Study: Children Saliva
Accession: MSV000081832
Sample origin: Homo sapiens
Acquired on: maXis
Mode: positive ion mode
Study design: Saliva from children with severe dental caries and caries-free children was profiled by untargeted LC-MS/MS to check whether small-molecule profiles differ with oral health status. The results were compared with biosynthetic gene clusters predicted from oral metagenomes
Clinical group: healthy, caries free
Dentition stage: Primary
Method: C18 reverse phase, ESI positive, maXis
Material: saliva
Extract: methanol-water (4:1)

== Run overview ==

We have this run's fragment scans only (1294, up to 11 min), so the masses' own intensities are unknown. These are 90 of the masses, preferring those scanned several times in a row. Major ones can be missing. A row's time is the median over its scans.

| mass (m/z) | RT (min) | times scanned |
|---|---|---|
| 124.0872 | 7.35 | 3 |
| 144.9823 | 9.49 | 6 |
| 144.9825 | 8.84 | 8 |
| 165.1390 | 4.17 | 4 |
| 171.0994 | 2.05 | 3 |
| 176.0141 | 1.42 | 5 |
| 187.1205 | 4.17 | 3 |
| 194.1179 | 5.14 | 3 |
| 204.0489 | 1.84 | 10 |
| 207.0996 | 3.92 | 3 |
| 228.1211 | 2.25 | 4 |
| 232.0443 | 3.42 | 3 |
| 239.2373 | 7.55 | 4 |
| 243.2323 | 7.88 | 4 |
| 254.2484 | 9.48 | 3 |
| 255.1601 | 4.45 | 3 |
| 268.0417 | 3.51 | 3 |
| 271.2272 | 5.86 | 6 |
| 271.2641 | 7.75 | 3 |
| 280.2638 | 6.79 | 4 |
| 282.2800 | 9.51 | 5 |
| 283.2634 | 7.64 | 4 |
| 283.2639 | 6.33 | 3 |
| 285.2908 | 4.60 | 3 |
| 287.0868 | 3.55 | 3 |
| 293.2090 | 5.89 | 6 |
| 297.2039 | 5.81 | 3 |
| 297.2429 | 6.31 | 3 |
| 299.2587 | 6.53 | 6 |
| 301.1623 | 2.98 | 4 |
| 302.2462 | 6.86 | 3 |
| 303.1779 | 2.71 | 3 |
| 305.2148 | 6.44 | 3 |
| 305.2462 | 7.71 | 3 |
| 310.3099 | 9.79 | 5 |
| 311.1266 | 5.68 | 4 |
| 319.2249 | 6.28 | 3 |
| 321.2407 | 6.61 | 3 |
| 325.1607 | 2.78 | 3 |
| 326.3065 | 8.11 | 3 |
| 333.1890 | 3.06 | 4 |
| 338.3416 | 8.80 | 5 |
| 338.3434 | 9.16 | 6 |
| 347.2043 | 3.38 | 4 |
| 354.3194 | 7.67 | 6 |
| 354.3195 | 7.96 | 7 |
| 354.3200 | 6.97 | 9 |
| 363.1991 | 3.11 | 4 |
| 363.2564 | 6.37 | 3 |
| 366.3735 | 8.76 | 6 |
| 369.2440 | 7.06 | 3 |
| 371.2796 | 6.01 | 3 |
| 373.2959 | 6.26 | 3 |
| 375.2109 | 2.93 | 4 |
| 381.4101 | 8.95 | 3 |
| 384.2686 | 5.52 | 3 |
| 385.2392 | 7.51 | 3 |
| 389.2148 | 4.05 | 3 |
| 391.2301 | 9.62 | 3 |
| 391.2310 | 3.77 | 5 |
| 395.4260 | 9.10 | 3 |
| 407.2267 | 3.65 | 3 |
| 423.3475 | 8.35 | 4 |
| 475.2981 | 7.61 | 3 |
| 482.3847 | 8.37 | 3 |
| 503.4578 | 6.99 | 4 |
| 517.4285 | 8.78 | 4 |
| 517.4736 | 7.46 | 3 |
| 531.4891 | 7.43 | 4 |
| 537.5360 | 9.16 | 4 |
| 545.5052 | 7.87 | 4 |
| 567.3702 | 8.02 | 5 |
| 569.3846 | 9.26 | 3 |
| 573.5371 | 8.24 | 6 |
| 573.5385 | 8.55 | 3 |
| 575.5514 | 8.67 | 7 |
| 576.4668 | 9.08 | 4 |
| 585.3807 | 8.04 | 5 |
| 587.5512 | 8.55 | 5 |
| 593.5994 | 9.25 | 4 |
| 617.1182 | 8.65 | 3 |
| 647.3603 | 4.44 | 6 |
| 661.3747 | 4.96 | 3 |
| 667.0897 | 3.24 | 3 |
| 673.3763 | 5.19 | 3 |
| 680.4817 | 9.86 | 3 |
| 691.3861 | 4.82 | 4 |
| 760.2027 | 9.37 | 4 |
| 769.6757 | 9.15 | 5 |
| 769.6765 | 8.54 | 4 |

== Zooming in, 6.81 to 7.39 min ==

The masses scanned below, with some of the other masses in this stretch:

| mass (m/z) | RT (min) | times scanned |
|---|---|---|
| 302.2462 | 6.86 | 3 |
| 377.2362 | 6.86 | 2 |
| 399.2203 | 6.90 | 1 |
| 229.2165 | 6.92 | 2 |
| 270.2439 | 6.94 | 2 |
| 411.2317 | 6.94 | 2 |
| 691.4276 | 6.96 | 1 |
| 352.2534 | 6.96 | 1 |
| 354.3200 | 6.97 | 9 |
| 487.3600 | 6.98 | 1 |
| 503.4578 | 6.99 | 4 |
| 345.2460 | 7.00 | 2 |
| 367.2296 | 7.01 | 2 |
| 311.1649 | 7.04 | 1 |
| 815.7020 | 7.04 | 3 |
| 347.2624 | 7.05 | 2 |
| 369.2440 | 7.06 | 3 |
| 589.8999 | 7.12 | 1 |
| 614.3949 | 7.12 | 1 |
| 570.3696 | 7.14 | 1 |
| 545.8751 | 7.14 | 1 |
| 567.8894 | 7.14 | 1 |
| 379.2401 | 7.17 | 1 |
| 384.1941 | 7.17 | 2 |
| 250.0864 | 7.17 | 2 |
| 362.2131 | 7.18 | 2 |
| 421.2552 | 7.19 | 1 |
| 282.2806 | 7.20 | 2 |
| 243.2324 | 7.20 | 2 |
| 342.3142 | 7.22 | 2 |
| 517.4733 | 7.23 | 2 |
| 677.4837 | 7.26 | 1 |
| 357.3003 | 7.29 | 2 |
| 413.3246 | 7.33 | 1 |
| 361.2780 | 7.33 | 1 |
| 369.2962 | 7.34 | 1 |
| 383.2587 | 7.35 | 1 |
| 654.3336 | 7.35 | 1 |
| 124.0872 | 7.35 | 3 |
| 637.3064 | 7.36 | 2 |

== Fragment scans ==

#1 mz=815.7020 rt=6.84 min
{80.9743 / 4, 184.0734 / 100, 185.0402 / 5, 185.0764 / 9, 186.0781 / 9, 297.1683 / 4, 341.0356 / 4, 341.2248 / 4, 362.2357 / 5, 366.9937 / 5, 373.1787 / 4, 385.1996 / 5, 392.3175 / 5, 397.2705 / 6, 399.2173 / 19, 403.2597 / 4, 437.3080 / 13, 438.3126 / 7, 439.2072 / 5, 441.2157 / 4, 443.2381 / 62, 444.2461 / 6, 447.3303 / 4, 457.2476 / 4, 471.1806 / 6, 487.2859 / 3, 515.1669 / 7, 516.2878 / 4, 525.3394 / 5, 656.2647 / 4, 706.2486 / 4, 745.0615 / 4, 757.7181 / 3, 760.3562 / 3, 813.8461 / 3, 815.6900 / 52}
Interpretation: Lipid: SM 42:1;O2 (C47H95N2O6P, [M+H]+). Only the total of carbons and double bonds is known.
Peak assignments: m/z 815.6900 precursor | m/z 392.3175 C24H42NO3+ | m/z 184.0734 C5H15NO4P+ | m/z 80.9743 H2O3P+

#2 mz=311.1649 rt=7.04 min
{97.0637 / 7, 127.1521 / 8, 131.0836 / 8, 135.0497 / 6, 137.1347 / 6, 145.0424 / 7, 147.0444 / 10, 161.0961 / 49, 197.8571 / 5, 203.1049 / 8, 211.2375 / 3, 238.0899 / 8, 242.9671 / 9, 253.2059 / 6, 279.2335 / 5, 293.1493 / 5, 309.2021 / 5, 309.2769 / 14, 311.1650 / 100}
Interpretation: Likely formula C20H22O3 ([M+H]+, ion C20H23O3+).

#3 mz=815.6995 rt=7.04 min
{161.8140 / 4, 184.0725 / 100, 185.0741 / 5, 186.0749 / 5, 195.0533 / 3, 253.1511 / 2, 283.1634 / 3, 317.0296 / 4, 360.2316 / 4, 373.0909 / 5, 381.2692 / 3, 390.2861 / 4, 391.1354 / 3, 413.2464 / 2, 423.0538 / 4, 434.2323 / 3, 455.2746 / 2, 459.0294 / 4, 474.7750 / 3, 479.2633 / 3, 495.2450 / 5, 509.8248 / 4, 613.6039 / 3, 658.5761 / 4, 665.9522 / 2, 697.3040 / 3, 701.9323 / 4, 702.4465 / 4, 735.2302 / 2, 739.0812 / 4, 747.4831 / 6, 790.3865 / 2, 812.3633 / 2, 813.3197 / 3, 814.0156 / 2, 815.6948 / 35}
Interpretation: Level 3: SM 42:1;O2 | C47H95N2O6P | [M+H]+. Sum composition; the individual chains are not resolved.
Peak assignments: m/z 815.6948 precursor | m/z 184.0725 C5H15NO4P+

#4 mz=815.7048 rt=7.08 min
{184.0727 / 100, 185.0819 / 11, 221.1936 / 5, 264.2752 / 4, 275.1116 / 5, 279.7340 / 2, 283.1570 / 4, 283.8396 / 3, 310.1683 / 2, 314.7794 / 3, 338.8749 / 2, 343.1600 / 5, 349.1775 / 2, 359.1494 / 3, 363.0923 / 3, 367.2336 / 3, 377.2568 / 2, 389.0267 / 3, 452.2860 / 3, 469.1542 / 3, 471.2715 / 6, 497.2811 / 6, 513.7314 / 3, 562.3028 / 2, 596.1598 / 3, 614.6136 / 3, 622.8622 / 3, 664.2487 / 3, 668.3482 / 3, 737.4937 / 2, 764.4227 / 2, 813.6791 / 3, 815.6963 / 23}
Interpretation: Level 3: SM 42:1;O2 | C47H95N2O6P | [M+H]+.
Peak assignments: m/z 815.6963 precursor | m/z 184.0727 C5H15NO4P+

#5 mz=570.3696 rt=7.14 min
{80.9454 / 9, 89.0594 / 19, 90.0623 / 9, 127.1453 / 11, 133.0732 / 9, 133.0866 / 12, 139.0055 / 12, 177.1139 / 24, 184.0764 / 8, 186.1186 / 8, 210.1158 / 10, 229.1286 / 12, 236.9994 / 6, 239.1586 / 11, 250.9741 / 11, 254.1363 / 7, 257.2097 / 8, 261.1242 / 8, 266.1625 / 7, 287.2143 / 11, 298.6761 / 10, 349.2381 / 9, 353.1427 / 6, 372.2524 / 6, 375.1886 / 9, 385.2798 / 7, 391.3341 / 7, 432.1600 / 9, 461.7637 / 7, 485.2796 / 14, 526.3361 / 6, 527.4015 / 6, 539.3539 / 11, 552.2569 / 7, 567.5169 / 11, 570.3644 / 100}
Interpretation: Low-mass fragments fit 133.0866 C6H13O3+, 89.0594 C4H9O2+. Formula: undetermined. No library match.

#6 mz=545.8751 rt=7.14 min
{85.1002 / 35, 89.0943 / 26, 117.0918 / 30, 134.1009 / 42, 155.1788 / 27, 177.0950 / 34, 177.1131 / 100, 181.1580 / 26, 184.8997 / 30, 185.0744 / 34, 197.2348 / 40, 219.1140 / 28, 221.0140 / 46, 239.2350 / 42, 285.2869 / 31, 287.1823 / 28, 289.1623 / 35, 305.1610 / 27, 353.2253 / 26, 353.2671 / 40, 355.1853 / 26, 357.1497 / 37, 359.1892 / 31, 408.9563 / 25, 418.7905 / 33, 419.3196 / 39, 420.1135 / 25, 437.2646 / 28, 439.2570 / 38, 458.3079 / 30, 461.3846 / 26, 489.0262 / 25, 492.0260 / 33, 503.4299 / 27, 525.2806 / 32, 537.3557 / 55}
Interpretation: Low-mass fragments fit 155.1788 C11H23+, 117.0918 C6H13O2+, 85.1002 C6H13+. Formula: undetermined. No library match.

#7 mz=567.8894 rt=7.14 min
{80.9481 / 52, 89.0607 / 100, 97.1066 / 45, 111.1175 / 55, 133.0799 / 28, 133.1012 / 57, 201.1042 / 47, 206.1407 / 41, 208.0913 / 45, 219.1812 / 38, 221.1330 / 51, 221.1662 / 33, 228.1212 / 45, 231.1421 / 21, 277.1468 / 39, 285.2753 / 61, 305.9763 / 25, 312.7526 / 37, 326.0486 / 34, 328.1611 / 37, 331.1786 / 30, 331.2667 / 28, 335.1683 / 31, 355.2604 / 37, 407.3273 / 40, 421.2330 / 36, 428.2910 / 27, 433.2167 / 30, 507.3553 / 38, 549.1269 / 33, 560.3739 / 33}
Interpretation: Low-mass fragments fit 133.1012 C10H13+, 111.1175 C8H15+, 89.0607 C4H9O2+. Formula: undetermined. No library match.

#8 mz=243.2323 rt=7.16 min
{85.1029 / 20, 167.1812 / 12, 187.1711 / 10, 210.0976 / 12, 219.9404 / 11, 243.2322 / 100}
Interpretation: Best ion formula, uncertain: C15H31O2+. This scan alone may not settle the call.

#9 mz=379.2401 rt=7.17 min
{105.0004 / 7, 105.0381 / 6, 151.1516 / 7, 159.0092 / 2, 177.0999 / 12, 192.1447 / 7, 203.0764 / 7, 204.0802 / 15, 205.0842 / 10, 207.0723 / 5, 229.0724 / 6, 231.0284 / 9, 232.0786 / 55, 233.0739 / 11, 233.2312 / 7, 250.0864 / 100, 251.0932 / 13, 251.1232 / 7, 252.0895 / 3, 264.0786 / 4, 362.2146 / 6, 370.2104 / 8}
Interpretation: Likely Octocrylene, CCCCC(CC)COC(=O)C(C#N)=C(c1ccccc1)c1ccccc1 (C24H27NO2, [M+NH4]+). This ion alone may not settle the call.
Peak assignments: m/z 251.0932 C16H13NO2+• | m/z 250.0864 C16H12NO2+ from *OC(=O)C(C#N)=C(c1ccccc1)c1ccccc1 | m/z 204.0802 C15H10N+ from *C(C#N)=C(c1ccccc1)c1ccccc1

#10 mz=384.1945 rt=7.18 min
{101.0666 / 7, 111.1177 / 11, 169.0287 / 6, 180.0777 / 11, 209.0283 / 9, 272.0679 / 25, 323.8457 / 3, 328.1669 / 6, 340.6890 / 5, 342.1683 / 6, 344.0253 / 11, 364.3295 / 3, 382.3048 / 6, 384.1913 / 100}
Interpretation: Elutes with scan 9, and together they fit one molecule, C24H27NO2, as [M+NH4]+ there and [M+Na]+ here. [M+Na]+ of C24H27NO2: Octocrylene, CCCCC(CC)COC(=O)C(C#N)=C(c1ccccc1)c1ccccc1. This scan alone may not settle the call.
Chance of each structure for C24H27NO2 [M+Na]+: Octocrylene, CCCCC(CC)COC(=O)C(C#N)=C(c1ccccc1)c1ccccc1: 0.93 | something else: 0.07
Peak assignments: m/z 384.1913 precursor | m/z 328.1669 C21H23NNaO+ loss of C3H4O | m/z 272.0679 C16H11NNaO2+ | m/z 180.0777 C11H11NNa+ | m/z 111.1177 C8H15+

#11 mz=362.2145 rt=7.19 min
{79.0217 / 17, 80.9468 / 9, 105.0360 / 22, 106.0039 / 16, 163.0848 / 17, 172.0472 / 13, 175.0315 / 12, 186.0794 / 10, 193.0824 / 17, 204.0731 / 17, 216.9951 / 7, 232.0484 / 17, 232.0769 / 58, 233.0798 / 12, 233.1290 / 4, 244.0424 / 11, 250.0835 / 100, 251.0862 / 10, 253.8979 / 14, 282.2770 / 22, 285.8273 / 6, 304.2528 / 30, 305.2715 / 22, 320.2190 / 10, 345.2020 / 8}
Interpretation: Appears at about the same time as scan 9, and together they fit one molecule, C24H27NO2, as [M+NH4]+ there and [M+H]+ here. The ion is then C24H28NO2+.

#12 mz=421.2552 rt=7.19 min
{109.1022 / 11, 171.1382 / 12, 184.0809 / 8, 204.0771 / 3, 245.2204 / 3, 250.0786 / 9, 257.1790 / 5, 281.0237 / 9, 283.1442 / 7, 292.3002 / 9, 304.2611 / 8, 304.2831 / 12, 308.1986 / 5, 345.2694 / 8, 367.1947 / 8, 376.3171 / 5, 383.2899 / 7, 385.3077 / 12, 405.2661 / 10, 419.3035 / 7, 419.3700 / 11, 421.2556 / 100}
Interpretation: Neutral losses: C6H8O6 to 245.2204. Low-mass fragments fit 109.1022 C8H13+. Formula: undetermined. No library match.

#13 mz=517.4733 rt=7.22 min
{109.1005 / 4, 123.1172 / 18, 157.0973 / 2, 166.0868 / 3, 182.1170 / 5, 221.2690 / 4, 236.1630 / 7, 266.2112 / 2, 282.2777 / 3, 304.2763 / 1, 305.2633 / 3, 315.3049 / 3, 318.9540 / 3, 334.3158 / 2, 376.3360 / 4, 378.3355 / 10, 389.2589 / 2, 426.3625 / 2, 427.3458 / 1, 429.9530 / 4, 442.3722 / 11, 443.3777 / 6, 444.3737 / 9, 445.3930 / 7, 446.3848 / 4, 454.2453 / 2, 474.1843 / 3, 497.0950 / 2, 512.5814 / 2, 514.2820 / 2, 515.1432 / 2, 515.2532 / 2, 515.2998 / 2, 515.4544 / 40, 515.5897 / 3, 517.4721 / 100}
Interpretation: Low-mass fragments fit 123.1172 C9H15+, 109.1005 C8H13+. Candidate ion formulas, none certain: C33H61N2O2+, score 0.41. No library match.

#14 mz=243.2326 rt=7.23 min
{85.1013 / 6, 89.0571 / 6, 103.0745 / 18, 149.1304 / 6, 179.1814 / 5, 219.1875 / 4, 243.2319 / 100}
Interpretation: Likely formula C15H30O2 ([M+H]+, ion C15H31O2+).
Chance of each structure for C15H30O2 [M+H]+: Pentadecanoic acid, CCCCCCCCCCCCCCC(=O)O: 0.11 | Methyl tetradecanoate, CCCCCCCCCCCCCC(=O)OC: 0.09 | Ethyl tridecanoate, CCCCCCCCCCCCC(=O)OCC: 0.08 | something else: 0.72
Peak assignments: m/z 243.2319 precursor | m/z 103.0745 C5H11O2+ | m/z 85.1013 C6H13+

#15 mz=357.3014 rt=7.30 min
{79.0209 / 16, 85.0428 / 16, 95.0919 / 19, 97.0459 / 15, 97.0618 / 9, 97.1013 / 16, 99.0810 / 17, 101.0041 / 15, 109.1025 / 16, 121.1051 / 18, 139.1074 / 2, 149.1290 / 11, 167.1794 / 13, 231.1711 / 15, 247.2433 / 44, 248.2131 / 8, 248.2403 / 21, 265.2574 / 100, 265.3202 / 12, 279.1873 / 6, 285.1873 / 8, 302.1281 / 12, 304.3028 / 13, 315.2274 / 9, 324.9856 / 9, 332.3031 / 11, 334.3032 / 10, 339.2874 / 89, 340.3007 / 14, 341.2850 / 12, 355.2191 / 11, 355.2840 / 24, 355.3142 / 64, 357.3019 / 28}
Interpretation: The ion is C21H41O4+. Some main peaks are unassigned, so the spectrum may be mixed.

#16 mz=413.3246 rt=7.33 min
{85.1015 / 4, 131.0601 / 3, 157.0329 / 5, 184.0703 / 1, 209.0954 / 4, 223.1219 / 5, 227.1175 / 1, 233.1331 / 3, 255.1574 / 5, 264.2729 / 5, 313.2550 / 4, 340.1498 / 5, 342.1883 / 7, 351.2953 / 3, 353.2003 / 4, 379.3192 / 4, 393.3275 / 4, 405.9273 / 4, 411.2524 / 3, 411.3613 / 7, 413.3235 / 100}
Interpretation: Low-mass fragments fit 131.0601 C8H7N2+, 85.1015 C6H13+. Formula: undetermined. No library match.

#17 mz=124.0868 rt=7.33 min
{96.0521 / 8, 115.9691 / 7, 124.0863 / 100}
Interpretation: Best ion formula, uncertain: C6H10N3+. This scan alone may not settle the call.

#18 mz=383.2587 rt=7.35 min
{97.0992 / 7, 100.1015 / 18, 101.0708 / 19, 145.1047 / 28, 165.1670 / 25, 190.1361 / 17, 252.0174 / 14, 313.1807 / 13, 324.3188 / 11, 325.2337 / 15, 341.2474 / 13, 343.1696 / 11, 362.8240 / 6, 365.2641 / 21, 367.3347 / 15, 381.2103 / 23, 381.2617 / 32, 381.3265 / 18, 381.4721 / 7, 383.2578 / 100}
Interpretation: Neutral losses: C2H2O to 341.2474. Low-mass fragments fit 101.0708 C4H9N2O+. Formula: undetermined. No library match.

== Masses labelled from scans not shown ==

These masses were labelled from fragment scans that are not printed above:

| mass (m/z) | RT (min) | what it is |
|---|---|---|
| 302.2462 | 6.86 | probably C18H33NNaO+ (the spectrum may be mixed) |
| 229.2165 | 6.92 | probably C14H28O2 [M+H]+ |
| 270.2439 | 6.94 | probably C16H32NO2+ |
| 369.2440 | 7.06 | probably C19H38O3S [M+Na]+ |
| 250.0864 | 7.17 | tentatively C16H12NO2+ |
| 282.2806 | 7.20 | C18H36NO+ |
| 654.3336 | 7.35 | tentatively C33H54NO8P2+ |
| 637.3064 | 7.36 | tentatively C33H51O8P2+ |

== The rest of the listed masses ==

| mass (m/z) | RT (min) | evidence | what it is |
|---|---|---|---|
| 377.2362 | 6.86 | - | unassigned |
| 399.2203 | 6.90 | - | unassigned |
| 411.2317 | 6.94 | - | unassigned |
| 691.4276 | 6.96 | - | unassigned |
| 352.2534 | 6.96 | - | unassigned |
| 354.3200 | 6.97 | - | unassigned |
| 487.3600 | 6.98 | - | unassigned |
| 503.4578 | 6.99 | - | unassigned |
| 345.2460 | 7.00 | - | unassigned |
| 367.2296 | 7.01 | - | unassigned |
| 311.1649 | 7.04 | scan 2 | probably C20H22O3 [M+H]+ |
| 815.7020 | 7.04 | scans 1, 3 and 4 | SM 42:1;O2, C47H95N2O6P [M+H]+ |
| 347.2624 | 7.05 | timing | probably [M+H]+ of the molecule that gives 369.2440 (C19H38O3S) |
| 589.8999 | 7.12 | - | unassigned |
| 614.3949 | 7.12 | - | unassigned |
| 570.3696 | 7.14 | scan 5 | unassigned |
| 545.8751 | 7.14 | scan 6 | unassigned |
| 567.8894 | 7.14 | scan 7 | unassigned |
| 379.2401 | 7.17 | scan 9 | likely Octocrylene, C24H27NO2 [M+NH4]+, usually a lab contaminant |
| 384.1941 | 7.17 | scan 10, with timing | probably [M+Na]+ of the molecule that gives 379.2401 (likely Octocrylene), usually a lab contaminant |
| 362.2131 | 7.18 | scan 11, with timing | probably [M+H]+ of the molecule that gives 379.2401 (likely Octocrylene), usually a lab contaminant |
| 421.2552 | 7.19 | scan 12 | unassigned |
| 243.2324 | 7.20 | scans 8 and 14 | probably C15H30O2 [M+H]+ |
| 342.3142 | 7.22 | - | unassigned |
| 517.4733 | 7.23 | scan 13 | unassigned |
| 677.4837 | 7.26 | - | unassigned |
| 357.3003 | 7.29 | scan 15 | probably C21H41O4+ (the spectrum may be mixed) |
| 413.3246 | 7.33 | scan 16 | unassigned |
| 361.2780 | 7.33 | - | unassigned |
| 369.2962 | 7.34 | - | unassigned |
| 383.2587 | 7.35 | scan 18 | unassigned |
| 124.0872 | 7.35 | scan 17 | tentatively C6H10N3+ |

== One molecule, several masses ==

- At 7.06 min, 2 masses probably come from one molecule, C19H38O3S: 369.2440 [M+Na]+ and 347.2624 [M+H]+.
- At 7.17 min, 3 masses probably come from one molecule, likely Octocrylene (C24H27NO2), usually a lab contaminant: 379.2401 [M+NH4]+, 362.2131 [M+H]+ and 384.1941 [M+Na]+.